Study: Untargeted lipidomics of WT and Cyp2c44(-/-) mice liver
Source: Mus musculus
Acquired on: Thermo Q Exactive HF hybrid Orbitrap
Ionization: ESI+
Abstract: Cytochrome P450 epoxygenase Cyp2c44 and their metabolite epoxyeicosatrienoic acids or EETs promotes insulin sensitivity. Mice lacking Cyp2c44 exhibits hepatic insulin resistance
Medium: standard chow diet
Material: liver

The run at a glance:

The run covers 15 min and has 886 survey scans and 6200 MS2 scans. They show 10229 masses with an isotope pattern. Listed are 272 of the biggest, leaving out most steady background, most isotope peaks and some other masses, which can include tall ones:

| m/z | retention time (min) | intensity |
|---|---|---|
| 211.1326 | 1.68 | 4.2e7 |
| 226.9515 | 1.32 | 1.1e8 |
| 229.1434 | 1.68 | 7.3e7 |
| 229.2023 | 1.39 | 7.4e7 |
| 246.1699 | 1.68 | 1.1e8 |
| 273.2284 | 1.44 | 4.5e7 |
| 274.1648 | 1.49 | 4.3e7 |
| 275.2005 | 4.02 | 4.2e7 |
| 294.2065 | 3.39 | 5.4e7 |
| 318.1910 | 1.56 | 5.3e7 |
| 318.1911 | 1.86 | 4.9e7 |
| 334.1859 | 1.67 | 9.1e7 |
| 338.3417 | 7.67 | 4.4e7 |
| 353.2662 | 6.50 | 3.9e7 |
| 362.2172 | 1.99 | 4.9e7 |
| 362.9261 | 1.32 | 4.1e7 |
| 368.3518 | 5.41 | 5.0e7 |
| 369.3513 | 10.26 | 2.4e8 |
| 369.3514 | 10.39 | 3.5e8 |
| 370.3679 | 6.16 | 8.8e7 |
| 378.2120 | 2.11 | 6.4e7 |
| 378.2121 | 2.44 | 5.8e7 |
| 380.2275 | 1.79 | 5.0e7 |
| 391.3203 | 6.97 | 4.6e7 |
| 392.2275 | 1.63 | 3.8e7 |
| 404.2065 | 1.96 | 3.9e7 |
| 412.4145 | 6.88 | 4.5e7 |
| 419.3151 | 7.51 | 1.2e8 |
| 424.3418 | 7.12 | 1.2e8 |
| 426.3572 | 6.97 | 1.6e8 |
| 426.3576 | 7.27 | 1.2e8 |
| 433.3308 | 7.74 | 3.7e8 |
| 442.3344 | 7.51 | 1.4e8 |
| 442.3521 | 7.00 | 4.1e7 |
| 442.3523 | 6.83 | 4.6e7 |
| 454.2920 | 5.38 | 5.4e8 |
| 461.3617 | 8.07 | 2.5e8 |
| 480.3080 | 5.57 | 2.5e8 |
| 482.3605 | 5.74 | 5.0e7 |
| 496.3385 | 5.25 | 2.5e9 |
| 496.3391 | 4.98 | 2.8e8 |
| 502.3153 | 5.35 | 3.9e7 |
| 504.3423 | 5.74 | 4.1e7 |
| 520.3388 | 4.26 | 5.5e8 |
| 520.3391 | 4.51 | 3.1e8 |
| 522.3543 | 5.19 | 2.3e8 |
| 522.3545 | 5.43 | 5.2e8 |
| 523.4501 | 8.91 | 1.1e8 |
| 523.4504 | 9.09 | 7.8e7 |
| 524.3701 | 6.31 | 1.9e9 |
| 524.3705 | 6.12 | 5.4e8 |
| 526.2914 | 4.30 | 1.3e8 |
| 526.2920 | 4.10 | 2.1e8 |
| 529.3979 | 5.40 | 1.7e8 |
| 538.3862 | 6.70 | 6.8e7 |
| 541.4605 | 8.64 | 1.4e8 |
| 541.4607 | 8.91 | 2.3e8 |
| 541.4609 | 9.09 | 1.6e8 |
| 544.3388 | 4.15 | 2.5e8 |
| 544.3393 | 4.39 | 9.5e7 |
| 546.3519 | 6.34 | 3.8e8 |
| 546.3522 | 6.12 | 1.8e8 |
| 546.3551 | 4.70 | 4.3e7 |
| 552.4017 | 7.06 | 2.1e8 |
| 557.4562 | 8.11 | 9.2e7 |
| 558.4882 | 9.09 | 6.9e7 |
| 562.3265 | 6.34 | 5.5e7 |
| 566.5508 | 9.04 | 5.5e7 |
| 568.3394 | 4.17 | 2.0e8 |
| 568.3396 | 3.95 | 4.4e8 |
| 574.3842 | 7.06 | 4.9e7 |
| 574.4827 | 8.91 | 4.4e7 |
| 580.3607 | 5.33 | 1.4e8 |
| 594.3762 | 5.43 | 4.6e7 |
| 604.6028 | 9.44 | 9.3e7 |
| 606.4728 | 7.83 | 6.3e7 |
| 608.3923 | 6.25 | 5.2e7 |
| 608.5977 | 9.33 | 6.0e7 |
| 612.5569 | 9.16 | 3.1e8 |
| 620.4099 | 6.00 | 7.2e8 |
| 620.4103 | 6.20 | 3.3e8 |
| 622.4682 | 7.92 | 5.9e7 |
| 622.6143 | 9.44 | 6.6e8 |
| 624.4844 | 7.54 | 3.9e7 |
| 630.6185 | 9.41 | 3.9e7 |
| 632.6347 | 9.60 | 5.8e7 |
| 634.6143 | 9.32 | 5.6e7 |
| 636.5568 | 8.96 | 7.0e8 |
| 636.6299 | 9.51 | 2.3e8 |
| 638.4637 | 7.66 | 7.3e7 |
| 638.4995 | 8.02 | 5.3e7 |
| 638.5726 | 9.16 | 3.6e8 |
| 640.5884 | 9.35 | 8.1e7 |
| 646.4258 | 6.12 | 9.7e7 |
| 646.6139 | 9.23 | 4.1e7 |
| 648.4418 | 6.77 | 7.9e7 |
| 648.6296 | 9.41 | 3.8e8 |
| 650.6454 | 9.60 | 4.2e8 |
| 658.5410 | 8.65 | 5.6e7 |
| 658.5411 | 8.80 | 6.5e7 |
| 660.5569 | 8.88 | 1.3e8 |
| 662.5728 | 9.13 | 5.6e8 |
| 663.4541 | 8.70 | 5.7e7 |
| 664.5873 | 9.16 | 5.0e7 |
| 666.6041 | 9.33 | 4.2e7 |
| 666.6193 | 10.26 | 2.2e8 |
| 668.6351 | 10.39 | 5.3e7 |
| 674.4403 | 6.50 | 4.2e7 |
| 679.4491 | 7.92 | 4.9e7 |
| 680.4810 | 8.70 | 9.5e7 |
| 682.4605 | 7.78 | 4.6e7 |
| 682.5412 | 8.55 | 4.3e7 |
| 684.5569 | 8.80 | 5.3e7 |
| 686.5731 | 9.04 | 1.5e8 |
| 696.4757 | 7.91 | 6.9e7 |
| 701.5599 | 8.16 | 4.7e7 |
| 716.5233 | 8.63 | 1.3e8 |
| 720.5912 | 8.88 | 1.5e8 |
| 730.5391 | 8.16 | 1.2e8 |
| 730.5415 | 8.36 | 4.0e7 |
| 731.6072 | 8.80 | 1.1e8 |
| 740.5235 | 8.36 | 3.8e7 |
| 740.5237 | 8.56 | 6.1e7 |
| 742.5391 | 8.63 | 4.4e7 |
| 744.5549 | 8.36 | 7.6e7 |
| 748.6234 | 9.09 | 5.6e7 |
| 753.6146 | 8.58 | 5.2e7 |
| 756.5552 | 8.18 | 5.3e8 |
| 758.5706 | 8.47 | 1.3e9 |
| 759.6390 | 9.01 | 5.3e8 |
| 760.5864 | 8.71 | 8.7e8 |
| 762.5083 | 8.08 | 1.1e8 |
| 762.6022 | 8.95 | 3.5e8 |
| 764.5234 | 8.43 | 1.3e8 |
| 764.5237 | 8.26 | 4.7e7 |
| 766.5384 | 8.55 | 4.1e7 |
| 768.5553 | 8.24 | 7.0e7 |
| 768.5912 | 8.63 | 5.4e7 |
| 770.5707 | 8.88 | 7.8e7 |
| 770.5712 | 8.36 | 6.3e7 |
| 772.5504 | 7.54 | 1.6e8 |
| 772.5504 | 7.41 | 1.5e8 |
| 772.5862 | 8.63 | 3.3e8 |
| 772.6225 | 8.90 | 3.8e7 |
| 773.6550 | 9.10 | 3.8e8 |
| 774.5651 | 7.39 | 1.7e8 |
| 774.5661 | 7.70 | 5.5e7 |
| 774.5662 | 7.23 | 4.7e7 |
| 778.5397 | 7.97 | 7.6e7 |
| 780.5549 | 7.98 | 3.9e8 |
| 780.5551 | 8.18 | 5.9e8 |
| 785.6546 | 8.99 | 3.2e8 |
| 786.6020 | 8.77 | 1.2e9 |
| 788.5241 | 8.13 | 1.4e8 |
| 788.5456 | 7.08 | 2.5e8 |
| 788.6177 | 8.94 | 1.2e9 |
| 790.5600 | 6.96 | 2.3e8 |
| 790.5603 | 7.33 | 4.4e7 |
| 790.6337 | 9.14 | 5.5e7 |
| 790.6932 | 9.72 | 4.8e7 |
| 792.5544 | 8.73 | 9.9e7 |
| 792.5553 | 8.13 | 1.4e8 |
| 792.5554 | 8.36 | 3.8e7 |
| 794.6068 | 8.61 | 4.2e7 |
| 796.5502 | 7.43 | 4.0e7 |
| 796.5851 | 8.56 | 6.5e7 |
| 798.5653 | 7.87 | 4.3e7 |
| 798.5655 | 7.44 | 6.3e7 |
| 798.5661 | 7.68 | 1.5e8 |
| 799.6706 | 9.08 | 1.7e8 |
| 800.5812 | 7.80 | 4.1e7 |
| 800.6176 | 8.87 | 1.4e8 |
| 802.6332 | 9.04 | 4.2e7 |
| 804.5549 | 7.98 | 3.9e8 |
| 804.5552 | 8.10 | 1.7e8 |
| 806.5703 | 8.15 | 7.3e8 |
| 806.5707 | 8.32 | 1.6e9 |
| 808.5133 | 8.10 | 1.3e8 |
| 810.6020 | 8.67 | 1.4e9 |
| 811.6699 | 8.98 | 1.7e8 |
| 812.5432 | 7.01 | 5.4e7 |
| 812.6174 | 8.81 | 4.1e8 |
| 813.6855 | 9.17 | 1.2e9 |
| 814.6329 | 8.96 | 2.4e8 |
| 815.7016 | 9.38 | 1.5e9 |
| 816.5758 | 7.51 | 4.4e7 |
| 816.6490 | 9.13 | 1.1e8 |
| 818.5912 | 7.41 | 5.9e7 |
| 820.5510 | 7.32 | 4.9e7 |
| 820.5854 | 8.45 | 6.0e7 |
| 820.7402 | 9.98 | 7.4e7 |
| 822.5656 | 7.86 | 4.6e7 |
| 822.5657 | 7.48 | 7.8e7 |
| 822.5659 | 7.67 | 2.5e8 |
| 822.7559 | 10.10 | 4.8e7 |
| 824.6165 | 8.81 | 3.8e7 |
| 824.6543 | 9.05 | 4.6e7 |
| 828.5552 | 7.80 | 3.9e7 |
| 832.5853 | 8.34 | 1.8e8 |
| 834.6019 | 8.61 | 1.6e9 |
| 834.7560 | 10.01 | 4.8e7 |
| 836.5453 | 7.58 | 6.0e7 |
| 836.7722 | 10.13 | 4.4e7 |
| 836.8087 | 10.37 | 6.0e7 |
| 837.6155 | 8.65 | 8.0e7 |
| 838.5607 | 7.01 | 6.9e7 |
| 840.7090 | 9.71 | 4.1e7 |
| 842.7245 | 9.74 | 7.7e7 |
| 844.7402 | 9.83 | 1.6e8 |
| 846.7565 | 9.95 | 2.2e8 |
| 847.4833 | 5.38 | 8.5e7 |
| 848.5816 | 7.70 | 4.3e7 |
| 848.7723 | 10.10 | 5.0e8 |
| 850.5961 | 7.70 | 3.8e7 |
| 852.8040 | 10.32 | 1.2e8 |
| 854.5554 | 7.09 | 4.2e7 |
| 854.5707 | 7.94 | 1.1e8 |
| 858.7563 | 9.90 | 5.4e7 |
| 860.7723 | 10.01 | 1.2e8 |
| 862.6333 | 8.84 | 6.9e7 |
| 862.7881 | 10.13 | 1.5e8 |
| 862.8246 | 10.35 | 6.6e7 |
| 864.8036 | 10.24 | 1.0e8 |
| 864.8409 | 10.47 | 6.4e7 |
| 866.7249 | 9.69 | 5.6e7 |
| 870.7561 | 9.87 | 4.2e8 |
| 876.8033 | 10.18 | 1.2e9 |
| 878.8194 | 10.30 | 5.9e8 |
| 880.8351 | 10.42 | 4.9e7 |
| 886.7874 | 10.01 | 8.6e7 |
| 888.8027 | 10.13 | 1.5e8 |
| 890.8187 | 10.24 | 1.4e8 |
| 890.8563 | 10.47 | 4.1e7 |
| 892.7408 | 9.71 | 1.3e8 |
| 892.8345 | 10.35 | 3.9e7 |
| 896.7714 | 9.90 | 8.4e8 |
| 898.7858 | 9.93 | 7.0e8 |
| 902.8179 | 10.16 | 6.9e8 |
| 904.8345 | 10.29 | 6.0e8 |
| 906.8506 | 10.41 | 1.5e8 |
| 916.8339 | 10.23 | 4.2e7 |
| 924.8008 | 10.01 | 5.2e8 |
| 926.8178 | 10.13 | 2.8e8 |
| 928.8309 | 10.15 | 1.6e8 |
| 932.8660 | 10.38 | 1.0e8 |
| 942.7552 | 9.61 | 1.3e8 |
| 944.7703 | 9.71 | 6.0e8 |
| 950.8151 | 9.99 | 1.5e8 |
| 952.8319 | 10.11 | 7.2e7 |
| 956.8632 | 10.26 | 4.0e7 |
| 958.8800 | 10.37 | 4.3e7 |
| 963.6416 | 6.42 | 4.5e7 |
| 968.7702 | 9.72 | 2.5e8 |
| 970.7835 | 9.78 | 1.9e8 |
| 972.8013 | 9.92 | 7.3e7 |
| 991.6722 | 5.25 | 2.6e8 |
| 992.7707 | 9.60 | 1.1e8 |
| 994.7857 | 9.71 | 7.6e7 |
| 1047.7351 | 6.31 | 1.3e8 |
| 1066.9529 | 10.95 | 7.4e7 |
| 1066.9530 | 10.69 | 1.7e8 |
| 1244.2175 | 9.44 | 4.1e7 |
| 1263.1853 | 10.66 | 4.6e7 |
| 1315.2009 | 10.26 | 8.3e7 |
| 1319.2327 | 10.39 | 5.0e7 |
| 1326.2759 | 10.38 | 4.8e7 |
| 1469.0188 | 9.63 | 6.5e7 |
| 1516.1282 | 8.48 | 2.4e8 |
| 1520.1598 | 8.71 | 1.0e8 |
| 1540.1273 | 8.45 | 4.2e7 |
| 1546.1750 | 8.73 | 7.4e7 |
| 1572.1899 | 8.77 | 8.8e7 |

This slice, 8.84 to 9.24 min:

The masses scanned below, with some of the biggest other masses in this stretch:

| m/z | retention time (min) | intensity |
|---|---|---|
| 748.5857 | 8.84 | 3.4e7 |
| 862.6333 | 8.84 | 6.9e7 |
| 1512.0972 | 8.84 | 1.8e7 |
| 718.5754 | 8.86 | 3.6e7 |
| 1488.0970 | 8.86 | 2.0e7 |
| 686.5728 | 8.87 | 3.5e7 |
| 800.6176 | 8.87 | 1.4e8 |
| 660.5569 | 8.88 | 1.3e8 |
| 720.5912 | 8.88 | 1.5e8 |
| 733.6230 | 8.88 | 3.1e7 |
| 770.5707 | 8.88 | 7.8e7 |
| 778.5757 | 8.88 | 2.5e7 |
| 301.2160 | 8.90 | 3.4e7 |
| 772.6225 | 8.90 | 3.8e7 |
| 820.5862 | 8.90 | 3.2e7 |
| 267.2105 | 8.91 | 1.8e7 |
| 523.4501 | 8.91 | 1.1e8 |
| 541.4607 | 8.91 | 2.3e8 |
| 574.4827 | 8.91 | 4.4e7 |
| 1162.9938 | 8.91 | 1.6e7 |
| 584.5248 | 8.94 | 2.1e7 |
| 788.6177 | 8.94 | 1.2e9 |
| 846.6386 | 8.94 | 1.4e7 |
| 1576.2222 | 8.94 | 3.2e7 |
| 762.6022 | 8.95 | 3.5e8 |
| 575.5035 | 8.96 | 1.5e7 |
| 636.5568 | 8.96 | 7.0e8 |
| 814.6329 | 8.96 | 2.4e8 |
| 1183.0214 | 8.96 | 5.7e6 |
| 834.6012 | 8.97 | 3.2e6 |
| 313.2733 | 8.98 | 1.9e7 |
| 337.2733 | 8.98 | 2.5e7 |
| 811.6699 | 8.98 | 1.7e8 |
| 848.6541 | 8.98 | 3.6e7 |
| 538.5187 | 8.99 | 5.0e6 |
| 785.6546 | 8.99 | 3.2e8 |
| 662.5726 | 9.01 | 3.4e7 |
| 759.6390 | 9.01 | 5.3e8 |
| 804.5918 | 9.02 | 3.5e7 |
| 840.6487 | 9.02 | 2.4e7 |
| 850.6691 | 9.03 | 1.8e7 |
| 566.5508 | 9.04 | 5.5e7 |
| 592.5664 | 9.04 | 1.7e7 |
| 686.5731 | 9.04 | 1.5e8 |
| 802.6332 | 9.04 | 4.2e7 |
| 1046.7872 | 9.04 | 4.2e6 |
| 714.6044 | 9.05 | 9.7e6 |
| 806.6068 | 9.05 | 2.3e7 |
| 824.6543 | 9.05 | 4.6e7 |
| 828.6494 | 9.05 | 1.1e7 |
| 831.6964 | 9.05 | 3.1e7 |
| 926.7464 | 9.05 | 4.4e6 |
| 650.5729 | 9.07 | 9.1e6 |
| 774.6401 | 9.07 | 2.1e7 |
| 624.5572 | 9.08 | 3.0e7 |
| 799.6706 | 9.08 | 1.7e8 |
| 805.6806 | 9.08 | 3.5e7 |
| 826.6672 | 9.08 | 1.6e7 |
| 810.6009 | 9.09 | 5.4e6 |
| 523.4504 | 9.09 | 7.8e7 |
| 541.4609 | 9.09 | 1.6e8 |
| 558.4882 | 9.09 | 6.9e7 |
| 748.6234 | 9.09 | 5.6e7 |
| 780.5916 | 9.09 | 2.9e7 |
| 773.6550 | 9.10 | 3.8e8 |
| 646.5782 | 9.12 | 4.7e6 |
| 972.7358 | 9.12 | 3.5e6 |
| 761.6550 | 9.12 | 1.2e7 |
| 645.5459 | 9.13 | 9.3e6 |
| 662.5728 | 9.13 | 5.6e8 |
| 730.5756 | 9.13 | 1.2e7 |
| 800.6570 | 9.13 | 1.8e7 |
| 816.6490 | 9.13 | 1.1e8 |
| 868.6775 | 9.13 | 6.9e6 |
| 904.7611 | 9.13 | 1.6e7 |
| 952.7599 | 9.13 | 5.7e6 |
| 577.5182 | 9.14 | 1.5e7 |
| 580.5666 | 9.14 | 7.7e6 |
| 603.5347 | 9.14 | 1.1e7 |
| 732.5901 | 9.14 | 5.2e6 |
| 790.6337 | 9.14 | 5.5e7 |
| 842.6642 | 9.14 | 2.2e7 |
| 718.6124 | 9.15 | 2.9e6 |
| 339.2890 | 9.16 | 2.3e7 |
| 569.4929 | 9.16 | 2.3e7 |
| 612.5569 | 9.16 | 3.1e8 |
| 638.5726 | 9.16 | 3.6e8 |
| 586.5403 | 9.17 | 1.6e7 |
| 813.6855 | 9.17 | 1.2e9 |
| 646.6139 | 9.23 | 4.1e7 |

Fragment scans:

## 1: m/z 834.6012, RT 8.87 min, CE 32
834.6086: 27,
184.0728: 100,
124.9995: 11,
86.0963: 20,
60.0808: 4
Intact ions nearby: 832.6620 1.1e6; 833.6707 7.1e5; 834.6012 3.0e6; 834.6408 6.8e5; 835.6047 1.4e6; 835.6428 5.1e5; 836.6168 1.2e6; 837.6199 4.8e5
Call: Lipid PC 40:6 (C48H84NO8P, [M+H]+); chains and positions are not fixed.

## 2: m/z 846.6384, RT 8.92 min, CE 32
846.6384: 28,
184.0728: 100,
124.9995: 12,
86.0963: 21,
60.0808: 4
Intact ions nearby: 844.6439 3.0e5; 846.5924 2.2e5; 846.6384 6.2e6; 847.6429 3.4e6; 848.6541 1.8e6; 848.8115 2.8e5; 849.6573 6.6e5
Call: Ion formula probably C48H90NNaO7P+. This ion alone may not settle the call.

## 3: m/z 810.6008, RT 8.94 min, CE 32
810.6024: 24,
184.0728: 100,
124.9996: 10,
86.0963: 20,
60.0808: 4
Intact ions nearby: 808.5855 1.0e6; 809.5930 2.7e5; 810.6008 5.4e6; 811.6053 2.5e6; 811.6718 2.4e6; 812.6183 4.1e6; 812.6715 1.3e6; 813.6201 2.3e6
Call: C46H85NO8P+; most likely C46H84NO8P as [M+H]+. No structure assigned. Class: Glycerophospholipids.

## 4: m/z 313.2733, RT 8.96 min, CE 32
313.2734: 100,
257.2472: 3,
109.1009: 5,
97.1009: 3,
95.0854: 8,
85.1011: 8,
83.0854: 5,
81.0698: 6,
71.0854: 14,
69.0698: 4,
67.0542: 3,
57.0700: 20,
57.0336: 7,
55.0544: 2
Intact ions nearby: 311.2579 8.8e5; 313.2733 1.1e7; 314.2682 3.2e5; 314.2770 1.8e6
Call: Ion formula C19H37O3+; adduct and structure open. Class: Glycerolipids. Possibly formed in the source.

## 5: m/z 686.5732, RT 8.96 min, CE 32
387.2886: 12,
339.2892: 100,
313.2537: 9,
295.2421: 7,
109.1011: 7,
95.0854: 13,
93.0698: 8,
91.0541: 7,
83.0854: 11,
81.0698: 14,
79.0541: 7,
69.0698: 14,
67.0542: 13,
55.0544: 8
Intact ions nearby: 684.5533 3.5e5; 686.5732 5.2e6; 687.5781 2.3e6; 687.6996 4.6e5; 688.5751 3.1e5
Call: [M+NH4]+ of DG 18:1_22:5, C43H72O5 (rule-based lipid annotation). Chain lengths come from the fragments; sn-positions and double-bond positions are open.

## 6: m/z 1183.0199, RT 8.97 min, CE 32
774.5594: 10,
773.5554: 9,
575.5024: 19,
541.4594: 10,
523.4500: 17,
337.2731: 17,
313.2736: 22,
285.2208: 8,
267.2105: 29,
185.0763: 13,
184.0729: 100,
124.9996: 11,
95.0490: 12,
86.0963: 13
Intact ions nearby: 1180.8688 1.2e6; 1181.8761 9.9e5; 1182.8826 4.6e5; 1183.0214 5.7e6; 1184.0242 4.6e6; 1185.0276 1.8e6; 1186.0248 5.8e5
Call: Fragments with one fitting formula: 86.0963 C5H12N+.

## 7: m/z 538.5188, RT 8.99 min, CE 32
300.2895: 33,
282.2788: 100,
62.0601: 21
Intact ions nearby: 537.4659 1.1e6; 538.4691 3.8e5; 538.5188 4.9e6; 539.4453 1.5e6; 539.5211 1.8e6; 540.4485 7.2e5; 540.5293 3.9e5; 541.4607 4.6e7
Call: C34H68NO3+; most likely C34H67NO3 as [M+H]+. No structure assigned. Class: Fatty Acyls.
Possible structures for C34H67NO3 [M+H]+ (probability): 28% 2-(hexadecanoylamino)ethyl hexadecanoate, CCCCCCCCCCCCCCCC(=O)NCCOC(=O)CCCCCCCCCCCCCCC; 18% N-hexadecanoyl-N-(2-hydroxyethyl)hexadecanamide, CCCCCCCCCCCCCCCC(=O)N(CCO)C(=O)CCCCCCCCCCCCCCC; 4% 2-(2-heptylnonanoylamino)ethyl 2-hexyldecanoate, CCCCCCCCC(CCCCCC)C(=O)OCCNC(=O)C(CCCCCCC)CCCCCCC; 50% none of these

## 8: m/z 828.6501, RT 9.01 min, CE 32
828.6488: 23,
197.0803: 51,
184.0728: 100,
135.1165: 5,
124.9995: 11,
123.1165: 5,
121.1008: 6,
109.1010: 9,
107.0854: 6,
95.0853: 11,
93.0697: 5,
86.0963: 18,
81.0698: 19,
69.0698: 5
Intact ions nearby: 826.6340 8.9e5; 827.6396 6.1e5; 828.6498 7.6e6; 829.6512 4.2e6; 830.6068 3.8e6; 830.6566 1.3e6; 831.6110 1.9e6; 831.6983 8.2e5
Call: Ion formula C47H91NO8P+; adduct and structure open. Class: Glycerophospholipids. This scan alone may not settle the call.

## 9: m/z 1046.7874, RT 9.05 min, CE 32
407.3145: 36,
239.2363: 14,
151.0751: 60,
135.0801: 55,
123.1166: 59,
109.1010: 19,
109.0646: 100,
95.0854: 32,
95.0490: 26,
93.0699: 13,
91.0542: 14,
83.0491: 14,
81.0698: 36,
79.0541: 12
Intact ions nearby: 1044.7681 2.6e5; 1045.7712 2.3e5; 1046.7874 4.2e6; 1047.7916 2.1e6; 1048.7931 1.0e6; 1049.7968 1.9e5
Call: Fragments with one fitting formula: 109.1010 C8H13+, 95.0854 C7H11+, 93.0699 C7H9+, 91.0542 C7H7+, 81.0698 C6H9+.

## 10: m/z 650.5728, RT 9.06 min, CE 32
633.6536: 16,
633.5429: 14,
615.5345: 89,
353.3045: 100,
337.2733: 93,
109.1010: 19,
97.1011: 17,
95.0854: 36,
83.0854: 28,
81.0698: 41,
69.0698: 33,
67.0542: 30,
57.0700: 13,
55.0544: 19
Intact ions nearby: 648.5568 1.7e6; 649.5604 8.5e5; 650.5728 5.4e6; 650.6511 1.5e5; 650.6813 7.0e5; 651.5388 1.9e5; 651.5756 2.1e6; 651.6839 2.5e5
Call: Assigned product ions: 615.5345 C40H71O4+, 353.3045 C22H41O3+, 337.2733 C21H37O3+. Level 3: DG 18:2_19:1 | C40H72O5 | [M+NH4]+.

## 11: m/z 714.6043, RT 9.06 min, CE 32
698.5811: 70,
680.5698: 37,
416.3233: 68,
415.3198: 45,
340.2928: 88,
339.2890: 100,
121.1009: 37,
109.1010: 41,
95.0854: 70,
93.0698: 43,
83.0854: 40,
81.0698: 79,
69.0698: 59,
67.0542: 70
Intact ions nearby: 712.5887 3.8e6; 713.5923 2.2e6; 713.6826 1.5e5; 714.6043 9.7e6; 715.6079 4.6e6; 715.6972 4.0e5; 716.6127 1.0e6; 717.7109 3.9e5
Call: Fragment formulas: 339.2890 C21H39O3+, 95.0854 C7H11+, 81.0698 C6H9+, 67.0542 C5H7+. C45H80NO5+; most likely C45H76O5 as [M+NH4]+. No structure assigned. Class: Glycerolipids.

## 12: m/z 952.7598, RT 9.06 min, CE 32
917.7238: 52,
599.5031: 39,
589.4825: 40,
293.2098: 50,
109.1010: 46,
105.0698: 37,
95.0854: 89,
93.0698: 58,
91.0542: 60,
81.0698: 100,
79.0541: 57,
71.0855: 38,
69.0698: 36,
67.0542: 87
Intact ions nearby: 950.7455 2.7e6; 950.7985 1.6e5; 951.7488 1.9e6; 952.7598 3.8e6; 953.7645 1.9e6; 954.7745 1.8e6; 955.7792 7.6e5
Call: Mass differences fit H2O + NH3 to 917.7238. Fragments with one fitting formula: 95.0854 C7H11+, 93.0698 C7H9+, 91.0542 C7H7+, 81.0698 C6H9+, 67.0542 C5H7+. Possible markers: 91.0542 (benzyl or tropylium).

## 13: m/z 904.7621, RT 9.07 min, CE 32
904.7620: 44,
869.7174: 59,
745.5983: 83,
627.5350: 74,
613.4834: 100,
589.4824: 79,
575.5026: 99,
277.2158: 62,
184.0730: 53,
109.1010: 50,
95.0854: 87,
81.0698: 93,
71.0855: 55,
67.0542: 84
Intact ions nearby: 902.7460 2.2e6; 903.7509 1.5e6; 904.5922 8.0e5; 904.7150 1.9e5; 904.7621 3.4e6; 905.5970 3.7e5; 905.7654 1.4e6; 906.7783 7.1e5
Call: Fragments with one fitting formula: 109.1010 C8H13+, 95.0854 C7H11+, 81.0698 C6H9+, 71.0855 C5H11+, 67.0542 C5H7+.

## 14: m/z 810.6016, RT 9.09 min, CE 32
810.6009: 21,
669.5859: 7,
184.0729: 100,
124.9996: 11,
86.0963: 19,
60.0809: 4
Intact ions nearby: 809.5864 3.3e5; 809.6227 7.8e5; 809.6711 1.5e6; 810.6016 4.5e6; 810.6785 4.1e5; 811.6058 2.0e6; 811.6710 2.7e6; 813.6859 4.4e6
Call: Peaks explained: 184.0729 C5H15NO4P+, 124.9996 C2H6O4P+, 86.0963 C5H12N+, 60.0809 C3H10N+. Ion formula C46H85NO8P+; adduct and structure open. Class: Glycerophospholipids.

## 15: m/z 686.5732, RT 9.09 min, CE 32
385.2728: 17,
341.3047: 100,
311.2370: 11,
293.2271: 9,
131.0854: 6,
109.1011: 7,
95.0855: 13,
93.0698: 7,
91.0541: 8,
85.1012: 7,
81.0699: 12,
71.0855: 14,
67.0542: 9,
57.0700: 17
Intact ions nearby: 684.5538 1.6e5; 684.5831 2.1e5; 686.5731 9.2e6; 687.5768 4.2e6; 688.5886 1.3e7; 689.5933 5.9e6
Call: Assigned product ions: 385.2728 C25H37O3+, 341.3047 C21H41O3+, 95.0855 C7H11+, 81.0699 C6H9+, 71.0855 C5H11+, 57.0700 C4H9+. diacylglycerol; DG 18:0_22:6; C43H72O5; [M+NH4]+.

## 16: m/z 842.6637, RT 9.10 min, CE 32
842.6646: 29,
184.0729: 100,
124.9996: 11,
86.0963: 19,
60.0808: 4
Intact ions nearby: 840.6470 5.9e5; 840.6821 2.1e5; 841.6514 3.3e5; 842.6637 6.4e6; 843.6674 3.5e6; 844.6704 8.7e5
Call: Peaks explained: 184.0729 C5H15NO4P+, 124.9996 C2H6O4P+, 86.0963 C5H12N+, 60.0808 C3H10N+. Fragments are those of a phosphatidylcholine. Mass fits PC 40:2, C48H92NO8P, as [M+H]+.

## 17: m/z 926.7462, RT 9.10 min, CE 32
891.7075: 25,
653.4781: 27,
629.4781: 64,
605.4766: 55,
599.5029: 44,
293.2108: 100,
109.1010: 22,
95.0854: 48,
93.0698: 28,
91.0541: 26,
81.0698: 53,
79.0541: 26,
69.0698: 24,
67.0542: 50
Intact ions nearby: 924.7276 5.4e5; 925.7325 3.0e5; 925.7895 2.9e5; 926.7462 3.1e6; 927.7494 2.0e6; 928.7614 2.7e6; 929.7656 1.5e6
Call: Ion formula C55H101NNaO8+; adduct and structure open. This ion alone may not settle the call.

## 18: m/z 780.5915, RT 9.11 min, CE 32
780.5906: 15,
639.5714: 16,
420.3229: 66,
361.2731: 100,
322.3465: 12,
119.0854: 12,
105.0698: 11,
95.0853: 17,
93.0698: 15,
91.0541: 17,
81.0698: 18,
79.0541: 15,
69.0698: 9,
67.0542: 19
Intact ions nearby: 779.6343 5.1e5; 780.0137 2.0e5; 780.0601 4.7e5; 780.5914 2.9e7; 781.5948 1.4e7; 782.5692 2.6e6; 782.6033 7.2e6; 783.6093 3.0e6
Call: C45H83NO7P+; most likely C45H82NO7P as [M+H]+. No structure assigned. Class: Glycerophospholipids.

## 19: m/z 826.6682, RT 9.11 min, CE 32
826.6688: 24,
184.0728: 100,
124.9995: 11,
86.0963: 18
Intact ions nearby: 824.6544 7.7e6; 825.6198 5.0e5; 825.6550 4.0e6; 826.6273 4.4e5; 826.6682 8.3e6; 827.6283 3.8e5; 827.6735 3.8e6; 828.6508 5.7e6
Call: Fragments: 184.0728 C5H15NO4P+, 124.9995 C2H6O4P+, 86.0963 C5H12N+. [M+H]+ of PC O-40:3, C48H92NO7P (rule-based lipid annotation).

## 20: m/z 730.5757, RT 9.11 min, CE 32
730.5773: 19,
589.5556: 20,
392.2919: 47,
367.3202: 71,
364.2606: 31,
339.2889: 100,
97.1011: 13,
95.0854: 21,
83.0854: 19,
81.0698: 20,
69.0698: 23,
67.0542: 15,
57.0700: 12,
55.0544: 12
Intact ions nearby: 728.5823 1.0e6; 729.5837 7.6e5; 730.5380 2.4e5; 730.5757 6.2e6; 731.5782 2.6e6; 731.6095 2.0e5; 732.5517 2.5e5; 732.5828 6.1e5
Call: Peaks explained: 367.3202 C23H43O3+, 339.2889 C21H39O3+, 95.0854 C7H11+, 69.0698 C5H9+. C41H81NO7P+; most likely C41H80NO7P as [M+H]+. No structure assigned.

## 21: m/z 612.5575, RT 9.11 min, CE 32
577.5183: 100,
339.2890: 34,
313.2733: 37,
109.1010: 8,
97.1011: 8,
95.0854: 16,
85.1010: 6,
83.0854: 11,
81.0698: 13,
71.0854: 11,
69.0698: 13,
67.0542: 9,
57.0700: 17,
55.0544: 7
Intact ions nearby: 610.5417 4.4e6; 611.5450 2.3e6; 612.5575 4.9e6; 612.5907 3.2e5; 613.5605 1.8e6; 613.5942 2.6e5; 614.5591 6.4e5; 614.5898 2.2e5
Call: Assigned product ions: 577.5183 C37H69O4+, 339.2890 C21H39O3+, 313.2733 C19H37O3+. diacylglycerol; DG 16:0_18:1; C37H70O5; [M+NH4]+.

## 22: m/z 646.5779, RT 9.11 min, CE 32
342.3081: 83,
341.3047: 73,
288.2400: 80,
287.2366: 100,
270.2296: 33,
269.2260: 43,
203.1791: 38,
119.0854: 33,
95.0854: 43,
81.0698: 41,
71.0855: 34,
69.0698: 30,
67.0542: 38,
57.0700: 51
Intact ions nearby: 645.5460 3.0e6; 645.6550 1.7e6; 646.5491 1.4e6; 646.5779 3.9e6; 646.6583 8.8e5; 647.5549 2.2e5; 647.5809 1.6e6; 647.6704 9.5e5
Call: C41H76NO4+; most likely C41H72O4 as [M+NH4]+. No structure assigned. Class: Glycerolipids.

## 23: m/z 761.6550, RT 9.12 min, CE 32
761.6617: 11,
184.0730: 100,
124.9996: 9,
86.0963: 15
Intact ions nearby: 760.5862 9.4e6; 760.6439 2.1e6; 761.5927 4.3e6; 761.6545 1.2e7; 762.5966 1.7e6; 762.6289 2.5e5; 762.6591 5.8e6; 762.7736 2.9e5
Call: sphingomyelin; SM 38:0;O2; C43H89N2O6P; [M+H]+.

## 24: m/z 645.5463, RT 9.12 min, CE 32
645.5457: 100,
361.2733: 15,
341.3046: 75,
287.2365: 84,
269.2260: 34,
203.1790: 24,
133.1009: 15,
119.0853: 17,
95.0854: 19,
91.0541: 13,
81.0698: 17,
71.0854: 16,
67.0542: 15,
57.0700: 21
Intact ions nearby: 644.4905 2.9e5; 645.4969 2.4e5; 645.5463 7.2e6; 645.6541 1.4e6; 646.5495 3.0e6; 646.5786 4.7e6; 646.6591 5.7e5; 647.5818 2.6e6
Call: Assigned product ions: 341.3046 C21H41O3+, 287.2365 C20H31O+. Ion formula C41H73O5+; adduct and structure open. Class: Glycerolipids.

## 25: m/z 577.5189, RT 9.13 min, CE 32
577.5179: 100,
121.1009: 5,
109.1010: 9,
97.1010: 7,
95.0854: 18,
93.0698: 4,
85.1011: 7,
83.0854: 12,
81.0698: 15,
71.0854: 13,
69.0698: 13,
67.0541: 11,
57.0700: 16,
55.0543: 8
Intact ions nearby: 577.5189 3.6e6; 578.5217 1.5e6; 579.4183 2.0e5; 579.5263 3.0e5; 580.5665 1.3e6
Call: Comes out with scan 21, and the two masses fit one molecule, C37H70O5, as [M+NH4]+ there and [M+H-H2O]+ here. That would make the ion C37H69O4+.

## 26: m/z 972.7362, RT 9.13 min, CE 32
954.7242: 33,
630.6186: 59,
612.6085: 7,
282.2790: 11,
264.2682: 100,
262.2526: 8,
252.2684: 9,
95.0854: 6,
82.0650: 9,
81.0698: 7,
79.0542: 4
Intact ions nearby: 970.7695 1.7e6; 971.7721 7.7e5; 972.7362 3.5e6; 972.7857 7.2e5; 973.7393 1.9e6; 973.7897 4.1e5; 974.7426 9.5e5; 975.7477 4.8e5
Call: C54H102NO13+; most likely C54H101NO13 as [M+H]+. No structure assigned. Class: Sphingolipids.

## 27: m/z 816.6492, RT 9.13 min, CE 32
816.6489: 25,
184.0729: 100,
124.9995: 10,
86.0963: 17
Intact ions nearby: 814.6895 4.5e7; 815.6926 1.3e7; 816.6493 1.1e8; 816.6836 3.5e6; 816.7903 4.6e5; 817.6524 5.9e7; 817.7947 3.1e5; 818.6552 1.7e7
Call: Peaks explained: 184.0729 C5H15NO4P+, 124.9995 C2H6O4P+, 86.0963 C5H12N+. [M+H]+ of PC 38:1, C46H90NO8P (rule-based lipid annotation).

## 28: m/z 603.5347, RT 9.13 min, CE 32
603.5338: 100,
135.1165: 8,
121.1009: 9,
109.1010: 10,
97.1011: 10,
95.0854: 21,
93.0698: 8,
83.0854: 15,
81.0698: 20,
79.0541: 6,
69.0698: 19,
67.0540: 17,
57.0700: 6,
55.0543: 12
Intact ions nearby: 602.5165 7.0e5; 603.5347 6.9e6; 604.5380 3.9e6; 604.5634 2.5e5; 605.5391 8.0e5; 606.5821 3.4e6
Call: C39H71O4+; most likely C39H72O5 as [M+H-H2O]+. No structure assigned. Class: Glycerolipids.

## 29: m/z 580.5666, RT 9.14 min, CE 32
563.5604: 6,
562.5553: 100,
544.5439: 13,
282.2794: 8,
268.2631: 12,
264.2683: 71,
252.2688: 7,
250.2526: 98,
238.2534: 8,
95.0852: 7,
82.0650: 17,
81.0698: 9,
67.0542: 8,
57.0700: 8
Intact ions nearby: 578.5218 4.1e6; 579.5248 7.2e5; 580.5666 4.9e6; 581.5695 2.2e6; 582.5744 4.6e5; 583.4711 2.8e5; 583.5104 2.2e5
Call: Peaks explained: 562.5553 C37H72NO2+, 264.2683 C18H34N+, 250.2526 C17H32N+, 82.0650 C5H8N+. Cer 37:1;O2, C37H73NO3, [M+H]+; ceramide by its class-specific fragments.

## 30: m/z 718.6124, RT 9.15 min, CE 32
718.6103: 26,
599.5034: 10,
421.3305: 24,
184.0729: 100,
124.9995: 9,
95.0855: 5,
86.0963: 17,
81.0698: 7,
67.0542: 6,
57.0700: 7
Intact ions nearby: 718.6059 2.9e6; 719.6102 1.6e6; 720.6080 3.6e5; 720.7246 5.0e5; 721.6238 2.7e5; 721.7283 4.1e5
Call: Fragment formulas: 184.0729 C5H15NO4P+, 124.9995 C2H6O4P+, 86.0963 C5H12N+, 81.0698 C6H9+, 67.0542 C5H7+, 57.0700 C4H9+. Ion formula probably C41H85NO6P+.

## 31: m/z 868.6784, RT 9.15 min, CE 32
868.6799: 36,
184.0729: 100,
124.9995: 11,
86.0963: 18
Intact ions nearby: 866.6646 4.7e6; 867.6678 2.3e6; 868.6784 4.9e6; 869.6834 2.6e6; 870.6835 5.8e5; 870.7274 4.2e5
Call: Assigned ions: 184.0729 C5H15NO4P+, 124.9995 C2H6O4P+, 86.0963 C5H12N+. Lipid: PC 42:3 (C50H94NO8P, [M+H]+).

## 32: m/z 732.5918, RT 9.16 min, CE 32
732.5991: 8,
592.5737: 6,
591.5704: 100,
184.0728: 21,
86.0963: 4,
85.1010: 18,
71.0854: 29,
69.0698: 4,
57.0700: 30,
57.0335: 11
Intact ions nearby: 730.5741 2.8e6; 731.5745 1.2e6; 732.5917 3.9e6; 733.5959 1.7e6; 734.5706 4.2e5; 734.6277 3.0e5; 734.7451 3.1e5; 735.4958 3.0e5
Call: Ion formula C41H83NO7P+; adduct and structure open. Class: Glycerophospholipids.

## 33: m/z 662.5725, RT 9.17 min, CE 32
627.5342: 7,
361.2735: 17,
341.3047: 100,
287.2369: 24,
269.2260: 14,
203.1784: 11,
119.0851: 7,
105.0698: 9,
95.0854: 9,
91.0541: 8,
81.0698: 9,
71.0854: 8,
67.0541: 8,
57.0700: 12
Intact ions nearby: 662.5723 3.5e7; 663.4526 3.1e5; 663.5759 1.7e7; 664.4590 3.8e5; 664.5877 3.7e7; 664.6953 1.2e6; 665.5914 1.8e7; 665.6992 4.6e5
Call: The fragments point to diacylglycerol: DG 18:0_20:4, C41H72O5, [M+NH4]+.

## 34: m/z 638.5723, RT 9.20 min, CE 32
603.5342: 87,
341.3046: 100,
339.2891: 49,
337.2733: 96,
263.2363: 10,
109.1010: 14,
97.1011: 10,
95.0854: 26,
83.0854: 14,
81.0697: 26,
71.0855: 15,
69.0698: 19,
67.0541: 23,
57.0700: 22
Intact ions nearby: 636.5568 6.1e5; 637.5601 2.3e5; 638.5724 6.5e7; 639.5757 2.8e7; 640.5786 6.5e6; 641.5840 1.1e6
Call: Comes out with scan 28, and together they fit one molecule, C39H72O5, as [M+H-H2O]+ there and [M+NH4]+ here. diacylglycerol; DG 36:2; C39H72O5; [M+NH4]+.

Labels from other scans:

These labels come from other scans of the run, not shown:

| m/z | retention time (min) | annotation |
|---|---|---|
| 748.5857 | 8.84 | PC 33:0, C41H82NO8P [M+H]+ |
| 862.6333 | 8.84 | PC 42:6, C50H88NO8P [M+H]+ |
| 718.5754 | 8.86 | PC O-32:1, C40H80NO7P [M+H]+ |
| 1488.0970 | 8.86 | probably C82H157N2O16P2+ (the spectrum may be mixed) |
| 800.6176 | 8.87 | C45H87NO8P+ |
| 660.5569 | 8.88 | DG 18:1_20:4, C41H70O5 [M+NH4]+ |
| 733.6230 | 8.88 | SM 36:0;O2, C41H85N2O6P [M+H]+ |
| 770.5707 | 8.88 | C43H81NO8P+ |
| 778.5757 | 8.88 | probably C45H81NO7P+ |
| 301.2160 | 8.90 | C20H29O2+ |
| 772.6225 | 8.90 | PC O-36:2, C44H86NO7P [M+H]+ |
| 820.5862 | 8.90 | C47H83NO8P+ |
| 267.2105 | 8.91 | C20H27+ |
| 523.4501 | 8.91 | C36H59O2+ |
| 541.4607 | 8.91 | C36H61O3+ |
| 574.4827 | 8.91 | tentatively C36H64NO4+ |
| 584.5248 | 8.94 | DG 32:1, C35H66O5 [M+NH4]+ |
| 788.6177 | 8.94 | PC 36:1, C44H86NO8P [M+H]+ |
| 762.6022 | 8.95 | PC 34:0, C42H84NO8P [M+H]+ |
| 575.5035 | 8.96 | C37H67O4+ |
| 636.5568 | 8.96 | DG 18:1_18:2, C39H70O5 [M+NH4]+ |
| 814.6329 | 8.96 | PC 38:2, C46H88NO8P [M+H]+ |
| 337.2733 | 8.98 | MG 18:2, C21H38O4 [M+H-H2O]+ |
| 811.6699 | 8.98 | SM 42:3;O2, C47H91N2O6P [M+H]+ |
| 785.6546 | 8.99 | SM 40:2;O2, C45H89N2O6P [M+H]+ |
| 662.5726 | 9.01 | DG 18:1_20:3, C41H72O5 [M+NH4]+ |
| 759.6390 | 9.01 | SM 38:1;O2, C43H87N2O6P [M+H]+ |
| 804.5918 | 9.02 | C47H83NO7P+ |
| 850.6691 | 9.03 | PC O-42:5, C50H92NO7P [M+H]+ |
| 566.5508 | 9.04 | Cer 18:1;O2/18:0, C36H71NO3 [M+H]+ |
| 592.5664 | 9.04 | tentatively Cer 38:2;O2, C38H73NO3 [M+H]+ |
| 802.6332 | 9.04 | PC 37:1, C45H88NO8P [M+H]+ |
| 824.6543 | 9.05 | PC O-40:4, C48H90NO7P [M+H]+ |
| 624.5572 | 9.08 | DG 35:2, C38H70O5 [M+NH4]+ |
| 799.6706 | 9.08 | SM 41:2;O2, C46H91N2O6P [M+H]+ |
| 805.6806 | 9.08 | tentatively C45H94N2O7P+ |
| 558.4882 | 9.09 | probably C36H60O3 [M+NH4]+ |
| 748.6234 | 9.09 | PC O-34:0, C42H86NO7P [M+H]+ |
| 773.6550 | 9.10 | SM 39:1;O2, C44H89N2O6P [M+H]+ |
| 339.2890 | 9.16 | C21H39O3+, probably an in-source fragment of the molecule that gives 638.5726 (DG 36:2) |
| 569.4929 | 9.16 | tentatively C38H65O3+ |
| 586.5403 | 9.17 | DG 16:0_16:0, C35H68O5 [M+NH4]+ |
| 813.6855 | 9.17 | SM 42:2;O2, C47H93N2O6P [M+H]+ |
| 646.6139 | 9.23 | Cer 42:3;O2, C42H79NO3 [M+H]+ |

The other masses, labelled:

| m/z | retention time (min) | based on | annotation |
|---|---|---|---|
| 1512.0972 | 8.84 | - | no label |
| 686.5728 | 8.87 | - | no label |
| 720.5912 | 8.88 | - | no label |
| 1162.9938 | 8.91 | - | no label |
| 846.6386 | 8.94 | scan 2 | tentatively C48H90NNaO7P+ |
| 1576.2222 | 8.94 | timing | probably [2M+H]+ of the molecule that gives 788.6177 (PC 36:1) |
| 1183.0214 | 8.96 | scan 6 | no label |
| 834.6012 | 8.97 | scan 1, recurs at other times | PC 40:6, C48H84NO8P [M+H]+ (perhaps background, or a peak's tail) |
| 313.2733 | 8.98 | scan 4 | C19H37O3+ |
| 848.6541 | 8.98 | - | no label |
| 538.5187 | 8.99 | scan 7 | probably C34H67NO3 [M+H]+ |
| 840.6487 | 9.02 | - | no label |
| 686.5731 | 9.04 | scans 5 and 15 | DG 18:1_22:5, C43H72O5 [M+NH4]+ |
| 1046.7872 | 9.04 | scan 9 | no label |
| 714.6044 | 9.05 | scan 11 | probably C45H76O5 [M+NH4]+ |
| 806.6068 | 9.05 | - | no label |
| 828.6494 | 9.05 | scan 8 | probably C47H91NO8P+ |
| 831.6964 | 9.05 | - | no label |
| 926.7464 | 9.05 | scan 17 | probably C55H101NNaO8+ |
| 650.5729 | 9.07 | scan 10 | DG 18:2_19:1, C40H72O5 [M+NH4]+ |
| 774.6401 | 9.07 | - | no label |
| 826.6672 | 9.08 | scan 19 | PC O-40:3, C48H92NO7P [M+H]+ |
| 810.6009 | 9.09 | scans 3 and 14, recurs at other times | probably C46H84NO8P [M+H]+ (perhaps background, or a peak's tail) |
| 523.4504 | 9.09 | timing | probably [M+H-H2O]+ of the molecule that gives 558.4882 (C36H60O3) |
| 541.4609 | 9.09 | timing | probably [M+H]+ of the molecule that gives 558.4882 (C36H60O3) |
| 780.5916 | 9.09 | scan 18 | probably C45H82NO7P [M+H]+ |
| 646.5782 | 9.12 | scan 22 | probably C41H72O4 [M+NH4]+ |
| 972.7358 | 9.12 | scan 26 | probably C54H101NO13 [M+H]+ |
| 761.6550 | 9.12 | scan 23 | SM 38:0;O2, C43H89N2O6P [M+H]+ |
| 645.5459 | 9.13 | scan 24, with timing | probably [M+H]+ of the molecule that gives 662.5728 (DG 18:0_20:4) |
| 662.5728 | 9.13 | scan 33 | DG 18:0_20:4, C41H72O5 [M+NH4]+ |
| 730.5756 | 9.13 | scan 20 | probably C41H80NO7P [M+H]+ |
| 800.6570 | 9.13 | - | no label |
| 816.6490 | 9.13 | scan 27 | PC 38:1, C46H90NO8P [M+H]+ |
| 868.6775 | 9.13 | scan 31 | PC 42:3, C50H94NO8P [M+H]+ |
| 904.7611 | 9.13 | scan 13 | no label |
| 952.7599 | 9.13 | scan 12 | no label |
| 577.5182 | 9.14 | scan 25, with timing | probably [M+H-H2O]+ of the molecule that gives 612.5569 (DG 16:0_18:1) |
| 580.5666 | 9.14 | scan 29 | Cer 37:1;O2, C37H73NO3 [M+H]+ |
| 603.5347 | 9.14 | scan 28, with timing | probably [M+H-H2O]+ of the molecule that gives 638.5726 (DG 36:2) |
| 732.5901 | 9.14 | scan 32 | C41H83NO7P+ |
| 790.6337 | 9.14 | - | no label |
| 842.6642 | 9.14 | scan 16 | PC 40:2, C48H92NO8P [M+H]+ |
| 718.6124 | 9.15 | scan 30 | tentatively C41H85NO6P+ |
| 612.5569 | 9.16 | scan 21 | DG 16:0_18:1, C37H70O5 [M+NH4]+ |
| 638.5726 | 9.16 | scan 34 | DG 36:2, C39H72O5 [M+NH4]+ |

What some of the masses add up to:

- At 8.94 min, 2 masses probably come from one molecule, PC 36:1 (C44H86NO8P): 788.6177 [M+H]+ and 1576.2222 [2M+H]+.
- At 9.09 min, 3 masses probably come from one molecule, C36H60O3: 558.4882 [M+NH4]+, 541.4609 [M+H]+ and 523.4504 [M+H-H2O]+.
- At 9.13 min, 2 masses probably come from one molecule, DG 18:0_20:4 (C41H72O5): 662.5728 [M+NH4]+ and 645.5459 [M+H]+.
- At 9.16 min, 3 masses probably come from one molecule, DG 36:2 (C39H72O5): 638.5726 [M+NH4]+, 603.5347 [M+H-H2O]+ and 339.2890 fragment.
- At 9.16 min, 2 masses probably come from one molecule, DG 16:0_18:1 (C37H70O5): 612.5569 [M+NH4]+ and 577.5182 [M+H-H2O]+.